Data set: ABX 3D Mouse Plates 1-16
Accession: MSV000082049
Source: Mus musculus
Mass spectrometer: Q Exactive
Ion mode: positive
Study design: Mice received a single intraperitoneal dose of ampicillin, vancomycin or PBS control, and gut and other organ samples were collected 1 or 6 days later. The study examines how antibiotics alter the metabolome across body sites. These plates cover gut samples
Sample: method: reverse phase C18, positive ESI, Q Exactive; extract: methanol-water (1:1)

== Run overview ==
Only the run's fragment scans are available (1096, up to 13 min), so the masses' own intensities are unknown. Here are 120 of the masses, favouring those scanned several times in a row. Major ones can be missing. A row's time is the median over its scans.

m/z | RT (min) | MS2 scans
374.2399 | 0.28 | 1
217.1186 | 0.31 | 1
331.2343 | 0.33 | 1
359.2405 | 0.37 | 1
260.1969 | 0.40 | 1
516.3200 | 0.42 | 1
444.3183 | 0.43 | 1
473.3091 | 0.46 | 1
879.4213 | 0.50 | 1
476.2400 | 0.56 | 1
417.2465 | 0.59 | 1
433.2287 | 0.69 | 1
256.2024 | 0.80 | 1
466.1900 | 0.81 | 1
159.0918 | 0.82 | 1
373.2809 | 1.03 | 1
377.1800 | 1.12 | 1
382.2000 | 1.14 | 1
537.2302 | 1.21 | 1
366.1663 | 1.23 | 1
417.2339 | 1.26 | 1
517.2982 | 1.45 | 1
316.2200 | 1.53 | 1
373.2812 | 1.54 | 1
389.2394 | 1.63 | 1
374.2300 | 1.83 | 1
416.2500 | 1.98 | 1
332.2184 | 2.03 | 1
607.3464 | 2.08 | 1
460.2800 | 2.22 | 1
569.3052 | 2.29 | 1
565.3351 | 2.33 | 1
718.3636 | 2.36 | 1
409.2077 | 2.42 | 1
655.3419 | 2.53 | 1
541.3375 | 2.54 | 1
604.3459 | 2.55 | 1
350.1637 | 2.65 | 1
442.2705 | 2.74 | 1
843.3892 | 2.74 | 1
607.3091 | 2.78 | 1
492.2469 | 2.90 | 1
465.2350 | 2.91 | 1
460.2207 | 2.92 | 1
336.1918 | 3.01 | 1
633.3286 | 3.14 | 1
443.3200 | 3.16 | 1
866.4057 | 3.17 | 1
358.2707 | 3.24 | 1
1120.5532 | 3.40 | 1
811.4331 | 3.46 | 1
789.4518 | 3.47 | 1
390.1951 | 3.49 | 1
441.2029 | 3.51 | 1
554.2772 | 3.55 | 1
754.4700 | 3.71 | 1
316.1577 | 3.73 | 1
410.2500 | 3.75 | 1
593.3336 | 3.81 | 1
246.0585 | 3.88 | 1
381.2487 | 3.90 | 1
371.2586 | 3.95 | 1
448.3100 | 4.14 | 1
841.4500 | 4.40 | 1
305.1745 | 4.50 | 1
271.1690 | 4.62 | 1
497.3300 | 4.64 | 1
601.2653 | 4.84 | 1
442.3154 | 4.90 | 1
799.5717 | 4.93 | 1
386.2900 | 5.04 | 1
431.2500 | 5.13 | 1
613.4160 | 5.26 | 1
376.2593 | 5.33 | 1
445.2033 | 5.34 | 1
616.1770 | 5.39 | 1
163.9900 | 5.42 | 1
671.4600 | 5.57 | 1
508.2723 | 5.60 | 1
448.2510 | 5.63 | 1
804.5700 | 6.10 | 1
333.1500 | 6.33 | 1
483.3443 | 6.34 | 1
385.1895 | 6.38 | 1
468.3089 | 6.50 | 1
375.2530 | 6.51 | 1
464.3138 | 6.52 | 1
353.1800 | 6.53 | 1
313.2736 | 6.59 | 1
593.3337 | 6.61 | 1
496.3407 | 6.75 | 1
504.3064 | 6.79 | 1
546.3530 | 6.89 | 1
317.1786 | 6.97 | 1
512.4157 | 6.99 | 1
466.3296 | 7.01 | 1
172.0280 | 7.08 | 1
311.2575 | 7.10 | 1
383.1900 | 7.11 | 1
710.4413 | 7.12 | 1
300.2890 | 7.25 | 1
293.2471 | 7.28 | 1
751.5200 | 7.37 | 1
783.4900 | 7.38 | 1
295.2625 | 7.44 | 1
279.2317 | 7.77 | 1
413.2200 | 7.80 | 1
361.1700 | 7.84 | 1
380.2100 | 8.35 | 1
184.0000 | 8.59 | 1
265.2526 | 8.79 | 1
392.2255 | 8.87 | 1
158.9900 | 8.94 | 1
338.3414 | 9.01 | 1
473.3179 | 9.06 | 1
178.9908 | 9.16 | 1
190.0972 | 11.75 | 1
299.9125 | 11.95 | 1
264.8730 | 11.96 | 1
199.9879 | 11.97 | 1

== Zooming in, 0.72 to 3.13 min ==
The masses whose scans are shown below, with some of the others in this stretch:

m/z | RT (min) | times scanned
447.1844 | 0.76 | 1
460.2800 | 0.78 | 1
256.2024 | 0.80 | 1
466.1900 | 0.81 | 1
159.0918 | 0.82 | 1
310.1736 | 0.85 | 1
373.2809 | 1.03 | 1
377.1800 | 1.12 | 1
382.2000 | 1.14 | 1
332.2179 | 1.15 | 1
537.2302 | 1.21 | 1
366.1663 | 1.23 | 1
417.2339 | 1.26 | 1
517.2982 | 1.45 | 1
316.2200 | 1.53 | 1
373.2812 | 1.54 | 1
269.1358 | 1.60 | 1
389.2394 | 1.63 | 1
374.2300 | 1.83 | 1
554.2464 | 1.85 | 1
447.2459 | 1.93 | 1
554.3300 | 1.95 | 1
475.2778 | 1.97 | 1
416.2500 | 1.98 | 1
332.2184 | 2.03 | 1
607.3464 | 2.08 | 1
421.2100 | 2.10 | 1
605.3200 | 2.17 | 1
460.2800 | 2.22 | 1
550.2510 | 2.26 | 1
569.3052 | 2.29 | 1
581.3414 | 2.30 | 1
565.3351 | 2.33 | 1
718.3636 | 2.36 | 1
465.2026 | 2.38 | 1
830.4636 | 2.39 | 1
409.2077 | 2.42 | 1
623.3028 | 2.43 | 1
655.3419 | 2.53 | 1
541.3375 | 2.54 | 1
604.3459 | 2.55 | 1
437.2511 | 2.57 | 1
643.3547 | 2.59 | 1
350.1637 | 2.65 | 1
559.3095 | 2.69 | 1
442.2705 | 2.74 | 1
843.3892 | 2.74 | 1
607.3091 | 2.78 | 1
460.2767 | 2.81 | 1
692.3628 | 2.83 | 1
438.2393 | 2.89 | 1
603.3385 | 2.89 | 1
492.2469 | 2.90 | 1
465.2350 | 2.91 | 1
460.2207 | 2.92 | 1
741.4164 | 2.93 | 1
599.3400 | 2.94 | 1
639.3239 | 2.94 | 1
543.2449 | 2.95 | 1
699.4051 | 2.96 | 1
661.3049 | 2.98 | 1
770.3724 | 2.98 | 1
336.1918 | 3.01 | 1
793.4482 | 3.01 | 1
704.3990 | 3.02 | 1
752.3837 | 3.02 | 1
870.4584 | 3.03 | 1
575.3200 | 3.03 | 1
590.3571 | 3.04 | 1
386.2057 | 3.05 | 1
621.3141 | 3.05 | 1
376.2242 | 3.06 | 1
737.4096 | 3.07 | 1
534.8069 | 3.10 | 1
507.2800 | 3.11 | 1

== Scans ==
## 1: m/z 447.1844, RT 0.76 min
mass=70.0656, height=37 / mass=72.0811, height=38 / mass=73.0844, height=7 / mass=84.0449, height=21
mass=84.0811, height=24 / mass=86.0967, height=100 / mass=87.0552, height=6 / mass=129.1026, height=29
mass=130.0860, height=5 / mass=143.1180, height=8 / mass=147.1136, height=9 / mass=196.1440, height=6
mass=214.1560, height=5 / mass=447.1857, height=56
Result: Ion C19H28N4NaO7+, likely [M+Na]+ of C19H28N4O7; structure open. Another ion of the same compound would help confirm this. Estimated probability 0.85.
Peaks:
  447.1857 C19H28N4NaO7+ (precursor)
  147.1136 C6H15N2O2+
  143.1180 C7H15N2O+
  130.0860 C6H12NO2+
  129.1026 C6H13N2O+
  87.0552 C3H7N2O+
  86.0967 C5H12N+
  84.0811 C5H10N+
  84.0449 C4H6NO+
  72.0811 C4H10N+
  70.0656 C4H8N+

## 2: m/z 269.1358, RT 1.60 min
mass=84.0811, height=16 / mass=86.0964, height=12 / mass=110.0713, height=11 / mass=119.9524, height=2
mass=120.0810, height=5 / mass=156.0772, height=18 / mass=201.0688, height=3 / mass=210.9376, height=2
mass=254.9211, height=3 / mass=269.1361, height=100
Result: By mass alone: 156.0772 C6H10N3O2+, 120.0810 C8H10N+, 110.0713 C5H8N3+, 86.0964 C5H12N+, 84.0811 C5H10N+. Commonly read as 120.0810 (phenylalanine immonium), 110.0713 (histidine immonium), 86.0964 (leucine or isoleucine immonium), though other structures fit. Formula candidates: C10H17N6O3+, score 0.36.

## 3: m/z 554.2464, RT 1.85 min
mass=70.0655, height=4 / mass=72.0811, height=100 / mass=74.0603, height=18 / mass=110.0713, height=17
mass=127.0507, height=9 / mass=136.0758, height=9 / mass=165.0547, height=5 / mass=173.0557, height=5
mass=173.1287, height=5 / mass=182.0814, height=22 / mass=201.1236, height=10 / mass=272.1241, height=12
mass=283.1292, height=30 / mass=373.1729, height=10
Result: By mass alone: 173.0557 C6H9N2O4+, 136.0758 C8H10NO+, 127.0507 C5H7N2O2+, 110.0713 C5H8N3+, 74.0603 C3H8NO+, 72.0811 C4H10N+. Commonly read as 110.0713 (histidine immonium), though other structures fit.

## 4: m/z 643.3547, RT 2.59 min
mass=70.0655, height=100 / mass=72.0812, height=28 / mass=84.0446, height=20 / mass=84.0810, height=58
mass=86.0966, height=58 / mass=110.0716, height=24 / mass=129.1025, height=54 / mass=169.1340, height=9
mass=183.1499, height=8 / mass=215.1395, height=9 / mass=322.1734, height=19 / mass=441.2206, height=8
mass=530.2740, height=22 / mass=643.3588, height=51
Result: Ion C29H48N8NaO7+, likely [M+Na]+ of C29H48N8O7; structure open. Estimated probability 0.79. Class: Polypeptides. Another ion of the same compound would help confirm this.
Peaks:
  643.3588 C29H48N8NaO7+ (precursor)
  215.1395 C10H19N2O3+
  183.1499 C10H19N2O+
  169.1340 C9H17N2O+
  129.1025 C6H13N2O+
  110.0716 C5H8N3+
  86.0966 C5H12N+
  84.0810 C5H10N+
  84.0446 C4H6NO+
  72.0812 C4H10N+
  70.0655 C4H8N+

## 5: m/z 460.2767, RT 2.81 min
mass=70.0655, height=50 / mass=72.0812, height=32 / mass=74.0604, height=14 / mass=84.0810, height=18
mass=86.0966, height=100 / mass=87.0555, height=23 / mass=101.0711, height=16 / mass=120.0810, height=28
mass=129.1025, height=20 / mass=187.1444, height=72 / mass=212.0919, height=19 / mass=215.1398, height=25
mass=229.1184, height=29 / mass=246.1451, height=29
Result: By mass alone: 129.1025 C6H13N2O+, 120.0810 C8H10N+, 101.0711 C4H9N2O+, 87.0555 C3H7N2O+, 86.0966 C5H12N+, 84.0810 C5H10N+, 74.0604 C3H8NO+, 72.0812 C4H10N+, 70.0655 C4H8N+. Commonly read as 120.0810 (phenylalanine immonium), 86.0966 (leucine or isoleucine immonium), 84.0810 (lysine or pipecolate immonium), though other structures fit. Formula candidates: C20H38N5O7+, score 0.25.

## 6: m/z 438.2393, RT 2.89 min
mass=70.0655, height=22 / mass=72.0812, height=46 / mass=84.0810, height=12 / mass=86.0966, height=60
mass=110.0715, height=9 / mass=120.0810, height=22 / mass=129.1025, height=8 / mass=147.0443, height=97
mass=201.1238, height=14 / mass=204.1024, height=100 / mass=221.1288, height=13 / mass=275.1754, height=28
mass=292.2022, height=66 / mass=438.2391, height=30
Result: Tentatively Dicoumaroyl Spermidine, O=C(C=Cc1ccc(O)cc1)NCCCCNCCCNC(=O)C=Cc1ccc(O)cc1 (C25H31N3O4, [M+H]+). Estimated probability 0.50.
Chance of each structure for C25H31N3O4 [M+H]+:
  0.50 Dicoumaroyl Spermidine, O=C(C=Cc1ccc(O)cc1)NCCCCNCCCNC(=O)C=Cc1ccc(O)cc1
  0.09 O=C1CC(c2ccc(O)cc2)NCCCN(C(=O)C=Cc2ccc(O)cc2)CCCCN1
  0.03 O=C1CC(c2ccc(O)cc2)NCCCCN(C(=O)C=Cc2ccc(O)cc2)CCCN1 (in silico)
  0.38 not listed
Peaks:
  438.2391 C25H32N3O4+ (precursor)
  292.2022 C16H26N3O2+
  275.1754 C16H23N2O2+
  221.1288 C12H17N2O2+
  204.1024 C12H14NO2+
  201.1238 C9H17N2O3+
  147.0443 C9H7O2+
  129.1025 C6H13N2O+
  120.0810 C8H10N+
  110.0715 C5H8N3+
  86.0966 C5H12N+
  84.0810 C5H10N+
  72.0812 C4H10N+
  70.0655 C4H8N+

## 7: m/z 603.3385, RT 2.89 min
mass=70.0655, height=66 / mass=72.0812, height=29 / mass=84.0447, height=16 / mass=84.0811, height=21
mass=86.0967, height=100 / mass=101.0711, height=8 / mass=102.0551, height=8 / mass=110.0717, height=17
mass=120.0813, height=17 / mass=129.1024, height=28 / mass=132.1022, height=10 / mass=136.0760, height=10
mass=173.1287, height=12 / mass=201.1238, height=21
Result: By mass alone: 173.1287 C8H17N2O2+, 136.0760 C8H10NO+, 132.1022 C6H14NO2+, 129.1024 C6H13N2O+, 120.0813 C8H10N+, 110.0717 C5H8N3+, 102.0551 C4H8NO2+, 101.0711 C4H9N2O+, 86.0967 C5H12N+, 84.0811 C5H10N+, 84.0447 C4H6NO+, 72.0812 C4H10N+, 70.0655 C4H8N+. Commonly read as 120.0813 (phenylalanine immonium), 110.0717 (histidine immonium), 86.0967 (leucine or isoleucine immonium), though other structures fit. Formula candidates: C31H47N4O8+, score 0.12.

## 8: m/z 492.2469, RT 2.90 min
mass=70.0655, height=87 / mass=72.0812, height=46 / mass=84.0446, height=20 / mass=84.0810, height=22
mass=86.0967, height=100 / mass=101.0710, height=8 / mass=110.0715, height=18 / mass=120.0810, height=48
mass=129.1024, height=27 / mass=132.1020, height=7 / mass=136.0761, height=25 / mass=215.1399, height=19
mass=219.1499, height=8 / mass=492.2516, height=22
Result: Tentative composition C26H35N3NaO5+. Another ion of the same compound would help confirm this. Estimated probability 0.74.
Peaks:
  492.2516 C26H35N3NaO5+ (precursor)
  219.1499 C13H19N2O+
  215.1399 C10H19N2O3+
  136.0761 C8H10NO+
  132.1020 C6H14NO2+
  129.1024 C6H13N2O+
  120.0810 C8H10N+
  110.0715 C5H8N3+
  101.0710 C4H9N2O+
  86.0967 C5H12N+
  84.0810 C5H10N+
  84.0446 C4H6NO+
  72.0812 C4H10N+
  70.0655 C4H8N+

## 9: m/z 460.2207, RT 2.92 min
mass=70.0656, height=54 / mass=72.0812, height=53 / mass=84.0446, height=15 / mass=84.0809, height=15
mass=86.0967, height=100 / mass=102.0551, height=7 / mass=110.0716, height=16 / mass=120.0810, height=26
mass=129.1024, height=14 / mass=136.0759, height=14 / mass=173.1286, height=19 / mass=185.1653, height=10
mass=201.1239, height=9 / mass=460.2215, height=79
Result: Comes out with scan 6, and together they fit one molecule, C25H31N3O4, as [M+H]+ there and [M+Na]+ here. The ion is then C25H31N3NaO4+.
Chance of each structure for C25H31N3O4 [M+Na]+:
  0.14 Dicoumaroyl Spermidine, O=C(C=Cc1ccc(O)cc1)NCCCCNCCCNC(=O)C=Cc1ccc(O)cc1
  0.13 O=C1CC(c2ccc(O)cc2)NCCCN(C(=O)C=Cc2ccc(O)cc2)CCCCN1
  0.08 Lunarine, O=C1CCC23C=CC(=O)NCCCCNCCCNC(=O)C=Cc4ccc(c2c4)OC3C1
  0.65 not listed
Peaks:
  460.2215 C25H31N3NaO4+ (precursor)
  201.1239 C9H17N2O3+
  185.1653 C10H21N2O+
  173.1286 C8H17N2O2+
  136.0759 C8H10NO+
  129.1024 C6H13N2O+
  120.0810 C8H10N+
  110.0716 C5H8N3+
  102.0551 C4H8NO2+
  86.0967 C5H12N+
  84.0809 C5H10N+
  84.0446 C4H6NO+
  72.0812 C4H10N+
  70.0656 C4H8N+

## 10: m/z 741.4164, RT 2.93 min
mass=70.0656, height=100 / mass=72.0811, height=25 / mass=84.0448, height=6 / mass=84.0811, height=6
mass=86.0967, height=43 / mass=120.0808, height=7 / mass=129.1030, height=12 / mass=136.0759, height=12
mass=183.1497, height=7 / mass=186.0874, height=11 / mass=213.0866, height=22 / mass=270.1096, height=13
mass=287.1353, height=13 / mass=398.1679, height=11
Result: Tentative composition C33H57N8O11+. This scan alone may not settle the call. Estimated probability 0.65.
Peaks:
  213.0866 C9H13N2O4+
  186.0874 C7H12N3O3+
  183.1497 C10H19N2O+
  136.0759 C8H10NO+
  129.1030 C6H13N2O+
  120.0808 C8H10N+
  86.0967 C5H12N+
  84.0811 C5H10N+
  84.0448 C4H6NO+
  72.0811 C4H10N+
  70.0656 C4H8N+

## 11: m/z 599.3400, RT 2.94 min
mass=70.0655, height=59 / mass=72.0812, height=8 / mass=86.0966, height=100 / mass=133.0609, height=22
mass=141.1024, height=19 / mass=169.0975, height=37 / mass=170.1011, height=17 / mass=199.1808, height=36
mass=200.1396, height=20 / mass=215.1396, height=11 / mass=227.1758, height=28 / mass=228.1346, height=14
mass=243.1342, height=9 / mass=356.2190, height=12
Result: Tentative composition C27H47N6O9+. Estimated probability 0.54.
Peaks:
  356.2190 C17H30N3O5+
  243.1342 C11H19N2O4+
  228.1346 C10H18N3O3+
  227.1758 C12H23N2O2+
  215.1396 C10H19N2O3+
  200.1396 C9H18N3O2+
  199.1808 C11H23N2O+
  169.0975 C8H13N2O2+
  141.1024 C7H13N2O+
  133.0609 C4H9N2O3+
  86.0966 C5H12N+
  72.0812 C4H10N+
  70.0655 C4H8N+

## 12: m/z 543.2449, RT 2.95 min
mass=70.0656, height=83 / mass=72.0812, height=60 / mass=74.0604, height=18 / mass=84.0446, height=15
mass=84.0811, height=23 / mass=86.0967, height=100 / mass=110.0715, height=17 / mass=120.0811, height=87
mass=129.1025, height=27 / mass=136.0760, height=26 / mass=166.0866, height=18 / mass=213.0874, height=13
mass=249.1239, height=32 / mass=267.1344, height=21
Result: Ion C27H35N4O8+, likely [M+H]+ of C27H34N4O8; structure open. Estimated probability 0.88.
Chance of each structure for C27H34N4O8 [M+H]+:
  0.15 CC(O)C(NC(=O)C(CCC(=O)O)NC(=O)C(N)Cc1ccccc1)C(=O)NC(Cc1ccccc1)C(=O)O (in silico)
  0.85 not listed
Peaks:
  267.1344 C13H19N2O4+
  249.1239 C13H17N2O3+
  213.0874 C9H13N2O4+
  166.0866 C9H12NO2+
  136.0760 C8H10NO+
  129.1025 C6H13N2O+
  120.0811 C8H10N+
  110.0715 C5H8N3+
  86.0967 C5H12N+
  84.0811 C5H10N+
  84.0446 C4H6NO+
  74.0604 C3H8NO+
  72.0812 C4H10N+
  70.0656 C4H8N+

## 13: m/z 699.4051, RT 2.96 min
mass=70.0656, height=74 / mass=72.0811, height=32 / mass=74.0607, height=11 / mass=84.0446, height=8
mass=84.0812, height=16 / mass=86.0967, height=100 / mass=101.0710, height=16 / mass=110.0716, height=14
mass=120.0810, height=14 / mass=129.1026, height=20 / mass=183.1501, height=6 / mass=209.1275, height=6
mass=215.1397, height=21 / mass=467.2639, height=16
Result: By mass alone: 129.1026 C6H13N2O+, 120.0810 C8H10N+, 110.0716 C5H8N3+, 101.0710 C4H9N2O+, 86.0967 C5H12N+, 84.0812 C5H10N+, 84.0446 C4H6NO+, 74.0607 C3H8NO+, 72.0811 C4H10N+, 70.0656 C4H8N+. Commonly read as 86.0967 (leucine or isoleucine immonium), 84.0812 (lysine or pipecolate immonium), 70.0656 (proline immonium), though other structures fit.

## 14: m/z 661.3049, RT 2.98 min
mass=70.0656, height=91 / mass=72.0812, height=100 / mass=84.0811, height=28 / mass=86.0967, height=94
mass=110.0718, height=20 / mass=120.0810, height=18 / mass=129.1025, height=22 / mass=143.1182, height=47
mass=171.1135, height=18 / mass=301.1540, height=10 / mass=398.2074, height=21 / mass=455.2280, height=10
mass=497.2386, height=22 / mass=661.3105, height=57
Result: Ion C30H46N4NaO11+, likely [M+Na]+ of C30H46N4O11; structure open. This scan alone may not settle the call. Estimated probability 0.82.
Chance of each structure for C30H46N4O11 [M+Na]+:
  0.08 CC(C)CC(NC(=O)C(NCC(=O)C(O)C(O)C(O)CO)C(C)O)C(=O)NC(Cc1ccccc1)C(=O)N1CCCC1C(=O)O (in silico)
  0.06 CC(C)CC(NC(=O)C1CCCN1C(=O)C(NCC(=O)C(O)C(O)C(O)CO)C(C)O)C(=O)NC(Cc1ccccc1)C(=O)O (in silico)
  0.86 not listed
Peaks:
  661.3105 C30H46N4NaO11+ (precursor)
  171.1135 C8H15N2O2+
  143.1182 C7H15N2O+
  129.1025 C6H13N2O+
  120.0810 C8H10N+
  110.0718 C5H8N3+
  86.0967 C5H12N+
  84.0811 C5H10N+
  72.0812 C4H10N+
  70.0656 C4H8N+

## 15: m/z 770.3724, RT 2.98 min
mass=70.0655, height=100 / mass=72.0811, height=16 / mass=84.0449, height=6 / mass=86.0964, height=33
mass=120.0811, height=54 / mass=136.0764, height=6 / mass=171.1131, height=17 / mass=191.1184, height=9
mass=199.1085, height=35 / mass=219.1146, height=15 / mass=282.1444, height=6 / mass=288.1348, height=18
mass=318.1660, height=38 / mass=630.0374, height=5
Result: Ion C37H52N7O11+, likely [M+H]+ of C37H51N7O11; structure open. Estimated probability 0.87.
Chance of each structure for C37H51N7O11 [M+H]+:
  0.19 CC(NC(=O)C(N)Cc1ccccc1)C(=O)NC(CO)C(=O)NC(Cc1ccccc1)C(=O)N1CCCC1C(=O)NC(C(=O)NC(C(=O)O)C(C)O)C(C)O (in silico)
  0.81 not listed
Peaks:
  318.1660 C13H24N3O6+
  288.1348 C15H18N3O3+
  282.1444 C13H20N3O4+
  199.1085 C9H15N2O3+
  191.1184 C11H15N2O+
  171.1131 C8H15N2O2+
  136.0764 C8H10NO+
  120.0811 C8H10N+
  86.0964 C5H12N+
  84.0449 C4H6NO+
  72.0811 C4H10N+
  70.0655 C4H8N+

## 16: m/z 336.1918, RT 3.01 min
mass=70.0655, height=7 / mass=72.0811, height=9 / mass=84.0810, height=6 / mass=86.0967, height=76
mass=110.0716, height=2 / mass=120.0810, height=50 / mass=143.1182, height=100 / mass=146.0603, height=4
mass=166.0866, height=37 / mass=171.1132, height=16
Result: Ion C17H26N3O4+, likely [M+H]+ of C17H25N3O4; structure open. Estimated probability 0.99.
Chance of each structure for C17H25N3O4 [M+H]+:
  0.22 Gly-Ile-Phe, CCC(C)C(NC(=O)CN)C(=O)NC(Cc1ccccc1)C(=O)O
  0.19 Gly-Leu-Phe, CC(C)CC(NC(=O)CN)C(=O)NC(Cc1ccccc1)C(=O)O
  0.59 not listed
Peaks:
  171.1132 C8H15N2O2+
  166.0866 C9H12NO2+
  146.0603 C9H8NO+
  143.1182 C7H15N2O+
  120.0810 C8H10N+
  86.0967 C5H12N+
  84.0810 C5H10N+
  72.0811 C4H10N+
  70.0655 C4H8N+

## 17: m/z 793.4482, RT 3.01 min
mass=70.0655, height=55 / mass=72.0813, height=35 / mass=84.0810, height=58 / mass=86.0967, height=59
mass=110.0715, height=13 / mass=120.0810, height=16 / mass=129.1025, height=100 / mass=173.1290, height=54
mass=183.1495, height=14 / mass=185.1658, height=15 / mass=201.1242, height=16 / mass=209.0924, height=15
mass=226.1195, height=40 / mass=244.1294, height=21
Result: Ion C37H61N8O11+, likely [M+H]+ of C37H60N8O11; structure open. This scan alone may not settle the call. Estimated probability 0.81.
Peaks:
  244.1294 C10H18N3O4+
  226.1195 C10H16N3O3+
  209.0924 C10H13N2O3+
  201.1242 C9H17N2O3+
  185.1658 C10H21N2O+
  183.1495 C10H19N2O+
  173.1290 C8H17N2O2+
  129.1025 C6H13N2O+
  120.0810 C8H10N+
  110.0715 C5H8N3+
  86.0967 C5H12N+
  84.0810 C5H10N+
  72.0813 C4H10N+
  70.0655 C4H8N+

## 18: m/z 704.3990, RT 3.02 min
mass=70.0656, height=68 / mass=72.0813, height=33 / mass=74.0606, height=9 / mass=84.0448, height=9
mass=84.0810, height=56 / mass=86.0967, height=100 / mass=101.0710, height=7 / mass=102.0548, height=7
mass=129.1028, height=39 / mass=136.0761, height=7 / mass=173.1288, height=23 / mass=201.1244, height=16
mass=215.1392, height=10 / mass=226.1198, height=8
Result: Ion C34H54N7O9+, likely [M+H]+ of C34H53N7O9; structure open. This scan alone may not settle the call. Estimated probability 0.84.
Chance of each structure for C34H53N7O9 [M+H]+:
  0.45 CC(C)CC(N)C(=O)N1CCCC1C(=O)NC(Cc1ccccc1)C(=O)NC(CO)C(=O)NC(CCC(N)=O)C(=O)NC(CC(C)C)C(=O)O
  0.55 not listed
Peaks:
  226.1198 C10H16N3O3+
  215.1392 C10H19N2O3+
  201.1244 C9H17N2O3+
  173.1288 C8H17N2O2+
  136.0761 C8H10NO+
  129.1028 C6H13N2O+
  102.0548 C4H8NO2+
  101.0710 C4H9N2O+
  86.0967 C5H12N+
  84.0810 C5H10N+
  84.0448 C4H6NO+
  74.0606 C3H8NO+
  72.0813 C4H10N+
  70.0656 C4H8N+

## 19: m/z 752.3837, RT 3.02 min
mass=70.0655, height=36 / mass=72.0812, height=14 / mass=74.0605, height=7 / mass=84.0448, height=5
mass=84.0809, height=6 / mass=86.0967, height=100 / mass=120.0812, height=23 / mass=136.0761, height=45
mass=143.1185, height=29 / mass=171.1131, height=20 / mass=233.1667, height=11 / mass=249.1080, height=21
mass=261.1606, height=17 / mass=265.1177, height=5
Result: By mass alone: 171.1131 C8H15N2O2+, 143.1185 C7H15N2O+, 136.0761 C8H10NO+, 120.0812 C8H10N+, 86.0967 C5H12N+, 84.0809 C5H10N+, 84.0448 C4H6NO+, 74.0605 C3H8NO+, 72.0812 C4H10N+, 70.0655 C4H8N+. Commonly read as 136.0761 (tyrosine immonium), 120.0812 (phenylalanine immonium), 86.0967 (leucine or isoleucine immonium), though other structures fit. Formula candidates: C33H58N3O16+, score 0.09.

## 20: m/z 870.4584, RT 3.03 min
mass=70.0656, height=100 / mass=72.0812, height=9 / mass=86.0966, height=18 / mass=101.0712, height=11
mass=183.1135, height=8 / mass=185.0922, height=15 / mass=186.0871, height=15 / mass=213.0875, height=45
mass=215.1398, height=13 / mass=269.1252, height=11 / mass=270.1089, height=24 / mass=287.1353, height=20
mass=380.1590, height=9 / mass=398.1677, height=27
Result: Ion C38H64N9O14+, likely [M+H]+ of C38H63N9O14; structure open. Estimated probability 0.74.
Peaks:
  380.1590 C17H18N9O2+
  270.1089 C11H16N3O5+
  215.1398 C10H19N2O3+
  213.0875 C9H13N2O4+
  186.0871 C7H12N3O3+
  185.0922 C8H13N2O3+
  183.1135 C9H15N2O2+
  101.0712 C4H9N2O+
  86.0966 C5H12N+
  72.0812 C4H10N+
  70.0656 C4H8N+

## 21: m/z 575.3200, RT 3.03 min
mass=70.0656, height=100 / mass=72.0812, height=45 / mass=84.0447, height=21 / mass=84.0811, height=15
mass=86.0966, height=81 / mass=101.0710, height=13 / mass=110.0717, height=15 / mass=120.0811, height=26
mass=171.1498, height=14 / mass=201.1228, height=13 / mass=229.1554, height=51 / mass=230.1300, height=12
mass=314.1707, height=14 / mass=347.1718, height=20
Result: Ion C28H43N6O7+, likely [M+H]+ of C28H42N6O7; structure open. This scan alone may not settle the call. Estimated probability 0.88.
Peaks:
  347.1718 C17H23N4O4+
  314.1707 C14H24N3O5+
  230.1300 C13H16N3O+
  229.1554 C11H21N2O3+
  171.1498 C9H19N2O+
  120.0811 C8H10N+
  110.0717 C5H8N3+
  101.0710 C4H9N2O+
  86.0966 C5H12N+
  84.0811 C5H10N+
  84.0447 C4H6NO+
  72.0812 C4H10N+
  70.0656 C4H8N+

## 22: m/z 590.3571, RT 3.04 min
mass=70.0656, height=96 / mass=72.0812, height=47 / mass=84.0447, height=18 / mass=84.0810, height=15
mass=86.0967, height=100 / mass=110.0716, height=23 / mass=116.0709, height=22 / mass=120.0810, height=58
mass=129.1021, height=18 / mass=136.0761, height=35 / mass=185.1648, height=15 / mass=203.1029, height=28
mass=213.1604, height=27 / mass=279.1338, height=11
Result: Tentatively CC(C)CC(N)C(=O)NC(C(=O)NC(C(=O)NC(Cc1ccc(O)cc1)C(=O)N1CCCC1C(=O)O)C(C)C)C(C)C or a related isomer (C30H47N5O7, [M+H]+). Estimated probability 0.51.
Chance of each structure for C30H47N5O7 [M+H]+:
  0.40 CC(C)CC(N)C(=O)NC(C(=O)NC(C(=O)NC(Cc1ccc(O)cc1)C(=O)N1CCCC1C(=O)O)C(C)C)C(C)C
  0.03 CC(C)CC(NC(=O)C(N)C(C)C)C(=O)NC(C(=O)NC(Cc1ccc(O)cc1)C(=O)N1CCCC1C(=O)O)C(C)C (in silico)
  0.57 not listed
Peaks:
  279.1338 C14H19N2O4+
  213.1604 C11H21N2O2+
  203.1029 C8H15N2O4+
  185.1648 C10H21N2O+
  136.0761 C8H10NO+
  129.1021 C6H13N2O+
  120.0810 C8H10N+
  116.0709 C5H10NO2+
  110.0716 C5H8N3+
  86.0967 C5H12N+
  84.0810 C5H10N+
  84.0447 C4H6NO+
  72.0812 C4H10N+
  70.0656 C4H8N+

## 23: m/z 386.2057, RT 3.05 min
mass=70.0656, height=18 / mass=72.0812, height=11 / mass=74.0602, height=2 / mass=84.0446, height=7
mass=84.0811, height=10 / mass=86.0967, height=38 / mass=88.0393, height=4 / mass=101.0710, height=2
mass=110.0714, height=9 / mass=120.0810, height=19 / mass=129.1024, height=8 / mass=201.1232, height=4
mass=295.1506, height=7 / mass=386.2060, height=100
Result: By mass alone: 129.1024 C6H13N2O+, 120.0810 C8H10N+, 110.0714 C5H8N3+, 101.0710 C4H9N2O+, 88.0393 C3H6NO2+, 86.0967 C5H12N+, 84.0811 C5H10N+, 84.0446 C4H6NO+, 74.0602 C3H8NO+, 72.0812 C4H10N+, 70.0656 C4H8N+. Commonly read as 120.0810 (phenylalanine immonium), 110.0714 (histidine immonium), 86.0967 (leucine or isoleucine immonium), though other structures fit.

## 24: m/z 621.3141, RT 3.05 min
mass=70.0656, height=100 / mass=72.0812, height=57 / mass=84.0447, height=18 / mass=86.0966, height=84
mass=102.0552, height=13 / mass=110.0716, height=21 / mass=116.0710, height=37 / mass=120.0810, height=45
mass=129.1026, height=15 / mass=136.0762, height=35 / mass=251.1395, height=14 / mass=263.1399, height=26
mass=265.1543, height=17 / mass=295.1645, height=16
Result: Tentative composition C30H45N4O10+. Another ion of the same compound would help confirm this. Estimated probability 0.53.
Peaks:
  295.1645 C15H23N2O4+
  265.1543 C14H21N2O3+
  263.1399 C14H19N2O3+
  251.1395 C13H19N2O3+
  136.0762 C8H10NO+
  129.1026 C6H13N2O+
  120.0810 C8H10N+
  116.0710 C5H10NO2+
  110.0716 C5H8N3+
  102.0552 C4H8NO2+
  86.0966 C5H12N+
  84.0447 C4H6NO+
  72.0812 C4H10N+
  70.0656 C4H8N+

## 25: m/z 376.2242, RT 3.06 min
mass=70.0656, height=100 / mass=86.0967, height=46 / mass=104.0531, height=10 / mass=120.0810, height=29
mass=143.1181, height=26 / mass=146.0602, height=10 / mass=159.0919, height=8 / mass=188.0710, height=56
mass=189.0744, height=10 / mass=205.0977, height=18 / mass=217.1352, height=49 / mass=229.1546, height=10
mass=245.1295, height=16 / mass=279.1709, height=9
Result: Ion C20H30N3O4+, likely [M+H]+ of C20H29N3O4; structure open. Estimated probability 0.74.
Peaks:
  279.1709 C15H23N2O3+ (loss of C5H7NO)
  245.1295 C14H17N2O2+
  229.1546 C11H21N2O3+
  205.0977 C11H13N2O2+
  188.0710 C11H10NO2+
  159.0919 C10H11N2+
  146.0602 C9H8NO+
  143.1181 C7H15N2O+
  120.0810 C8H10N+
  86.0967 C5H12N+
  70.0656 C4H8N+

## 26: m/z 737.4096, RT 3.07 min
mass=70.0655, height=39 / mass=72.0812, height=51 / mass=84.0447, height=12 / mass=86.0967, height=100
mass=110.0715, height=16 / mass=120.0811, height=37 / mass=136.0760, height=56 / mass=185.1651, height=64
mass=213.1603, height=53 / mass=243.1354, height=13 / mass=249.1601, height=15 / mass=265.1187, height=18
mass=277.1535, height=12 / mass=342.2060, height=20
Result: Ion C35H57N6O11+, likely [M+H]+ of C35H56N6O11; structure open. Estimated probability 0.81.
Peaks:
  342.2060 C21H28NO3+
  265.1187 C13H17N2O4+
  249.1601 C14H21N2O2+
  213.1603 C11H21N2O2+
  185.1651 C10H21N2O+
  136.0760 C8H10NO+
  120.0811 C8H10N+
  110.0715 C5H8N3+
  86.0967 C5H12N+
  84.0447 C4H6NO+
  72.0812 C4H10N+
  70.0655 C4H8N+

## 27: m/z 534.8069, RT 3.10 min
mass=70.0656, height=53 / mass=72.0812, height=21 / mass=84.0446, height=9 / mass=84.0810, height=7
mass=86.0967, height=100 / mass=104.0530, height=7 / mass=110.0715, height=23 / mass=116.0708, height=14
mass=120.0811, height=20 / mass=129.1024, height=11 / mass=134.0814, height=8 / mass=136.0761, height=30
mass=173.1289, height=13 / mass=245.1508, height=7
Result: By mass alone: 173.1289 C8H17N2O2+, 136.0761 C8H10NO+, 134.0814 C5H12NO3+, 129.1024 C6H13N2O+, 120.0811 C8H10N+, 116.0708 C5H10NO2+, 110.0715 C5H8N3+, 86.0967 C5H12N+, 84.0810 C5H10N+, 84.0446 C4H6NO+, 72.0812 C4H10N+, 70.0656 C4H8N+. Commonly read as 136.0761 (tyrosine immonium), 120.0811 (phenylalanine immonium), 110.0715 (histidine immonium), though other structures fit.

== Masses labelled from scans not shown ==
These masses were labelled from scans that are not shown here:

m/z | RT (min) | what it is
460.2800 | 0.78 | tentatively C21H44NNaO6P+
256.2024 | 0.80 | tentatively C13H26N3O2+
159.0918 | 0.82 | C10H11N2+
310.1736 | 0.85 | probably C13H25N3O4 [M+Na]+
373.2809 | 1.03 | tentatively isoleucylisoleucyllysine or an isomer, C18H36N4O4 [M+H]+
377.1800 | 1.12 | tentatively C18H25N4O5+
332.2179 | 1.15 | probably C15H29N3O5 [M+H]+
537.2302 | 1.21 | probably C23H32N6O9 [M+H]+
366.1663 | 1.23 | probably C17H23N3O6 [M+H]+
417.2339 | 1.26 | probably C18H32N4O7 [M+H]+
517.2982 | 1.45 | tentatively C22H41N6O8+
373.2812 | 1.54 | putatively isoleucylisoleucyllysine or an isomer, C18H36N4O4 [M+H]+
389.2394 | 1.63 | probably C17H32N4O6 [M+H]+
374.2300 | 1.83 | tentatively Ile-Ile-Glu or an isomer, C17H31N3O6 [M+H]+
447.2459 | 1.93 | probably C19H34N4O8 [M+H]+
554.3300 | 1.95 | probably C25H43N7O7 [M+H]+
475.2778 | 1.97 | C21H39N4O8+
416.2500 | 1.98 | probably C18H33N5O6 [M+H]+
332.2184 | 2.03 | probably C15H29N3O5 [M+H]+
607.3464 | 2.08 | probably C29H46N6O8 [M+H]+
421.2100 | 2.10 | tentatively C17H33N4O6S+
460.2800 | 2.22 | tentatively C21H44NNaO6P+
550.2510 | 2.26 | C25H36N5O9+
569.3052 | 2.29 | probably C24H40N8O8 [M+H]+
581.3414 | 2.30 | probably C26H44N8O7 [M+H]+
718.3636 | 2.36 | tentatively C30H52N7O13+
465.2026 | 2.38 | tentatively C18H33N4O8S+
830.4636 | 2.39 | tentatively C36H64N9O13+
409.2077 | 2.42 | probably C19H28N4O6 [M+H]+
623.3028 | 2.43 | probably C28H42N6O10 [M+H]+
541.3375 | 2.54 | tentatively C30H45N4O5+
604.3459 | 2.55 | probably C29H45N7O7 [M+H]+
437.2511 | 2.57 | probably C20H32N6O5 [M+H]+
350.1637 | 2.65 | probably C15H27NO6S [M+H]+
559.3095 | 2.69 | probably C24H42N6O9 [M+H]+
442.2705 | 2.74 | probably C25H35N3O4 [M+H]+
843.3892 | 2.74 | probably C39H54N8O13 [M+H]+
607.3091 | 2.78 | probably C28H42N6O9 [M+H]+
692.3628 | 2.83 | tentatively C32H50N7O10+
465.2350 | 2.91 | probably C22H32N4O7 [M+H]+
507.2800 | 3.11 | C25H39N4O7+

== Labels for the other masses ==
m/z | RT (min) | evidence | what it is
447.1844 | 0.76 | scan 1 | probably C19H28N4O7 [M+Na]+
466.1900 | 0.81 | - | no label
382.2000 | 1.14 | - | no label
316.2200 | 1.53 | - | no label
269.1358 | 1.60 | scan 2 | no label
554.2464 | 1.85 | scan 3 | no label
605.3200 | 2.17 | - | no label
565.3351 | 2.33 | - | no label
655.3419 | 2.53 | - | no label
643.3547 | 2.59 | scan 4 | probably C29H48N8O7 [M+Na]+
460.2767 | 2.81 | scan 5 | no label
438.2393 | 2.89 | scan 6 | tentatively Dicoumaroyl Spermidine, C25H31N3O4 [M+H]+
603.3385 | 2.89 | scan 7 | no label
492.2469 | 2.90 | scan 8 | tentatively C26H35N3NaO5+
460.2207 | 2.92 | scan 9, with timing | probably [M+Na]+ of the molecule that gives 438.2393 (tentatively Dicoumaroyl Spermidine)
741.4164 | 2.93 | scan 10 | tentatively C33H57N8O11+
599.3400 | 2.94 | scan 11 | tentatively C27H47N6O9+
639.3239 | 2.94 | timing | probably [M+H]+ of the molecule that gives 661.3049 (C30H46N4O11)
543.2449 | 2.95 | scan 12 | probably C27H34N4O8 [M+H]+
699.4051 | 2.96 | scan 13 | no label
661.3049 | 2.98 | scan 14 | probably C30H46N4O11 [M+Na]+
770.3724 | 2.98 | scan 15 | probably C37H51N7O11 [M+H]+
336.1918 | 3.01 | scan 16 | probably C17H25N3O4 [M+H]+
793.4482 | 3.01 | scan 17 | probably C37H60N8O11 [M+H]+
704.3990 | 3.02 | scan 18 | probably C34H53N7O9 [M+H]+
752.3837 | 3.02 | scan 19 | no label
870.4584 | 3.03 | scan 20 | probably C38H63N9O14 [M+H]+
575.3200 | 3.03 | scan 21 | probably C28H42N6O7 [M+H]+
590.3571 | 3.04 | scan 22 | tentatively CC(C)CC(N)C(=O)NC(C(=O)NC(C(=O)NC(Cc1ccc(O)cc1)C(=O)N1CCCC1C(=O)O)C(C)C)C(C)C or an isomer, C30H47N5O7 [M+H]+
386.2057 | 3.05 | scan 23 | no label
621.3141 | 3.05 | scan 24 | tentatively C30H45N4O10+
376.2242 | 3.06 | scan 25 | probably C20H29N3O4 [M+H]+
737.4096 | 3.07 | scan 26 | probably C35H56N6O11 [M+H]+
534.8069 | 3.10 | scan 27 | no label

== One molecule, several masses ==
- At 2.89 min, 2 masses probably come from one molecule, tentatively Dicoumaroyl Spermidine (C25H31N3O4): 438.2393 [M+H]+ and 460.2207 [M+Na]+.
- At 2.98 min, 2 masses probably come from one molecule, C30H46N4O11: 661.3049 [M+Na]+ and 639.3239 [M+H]+.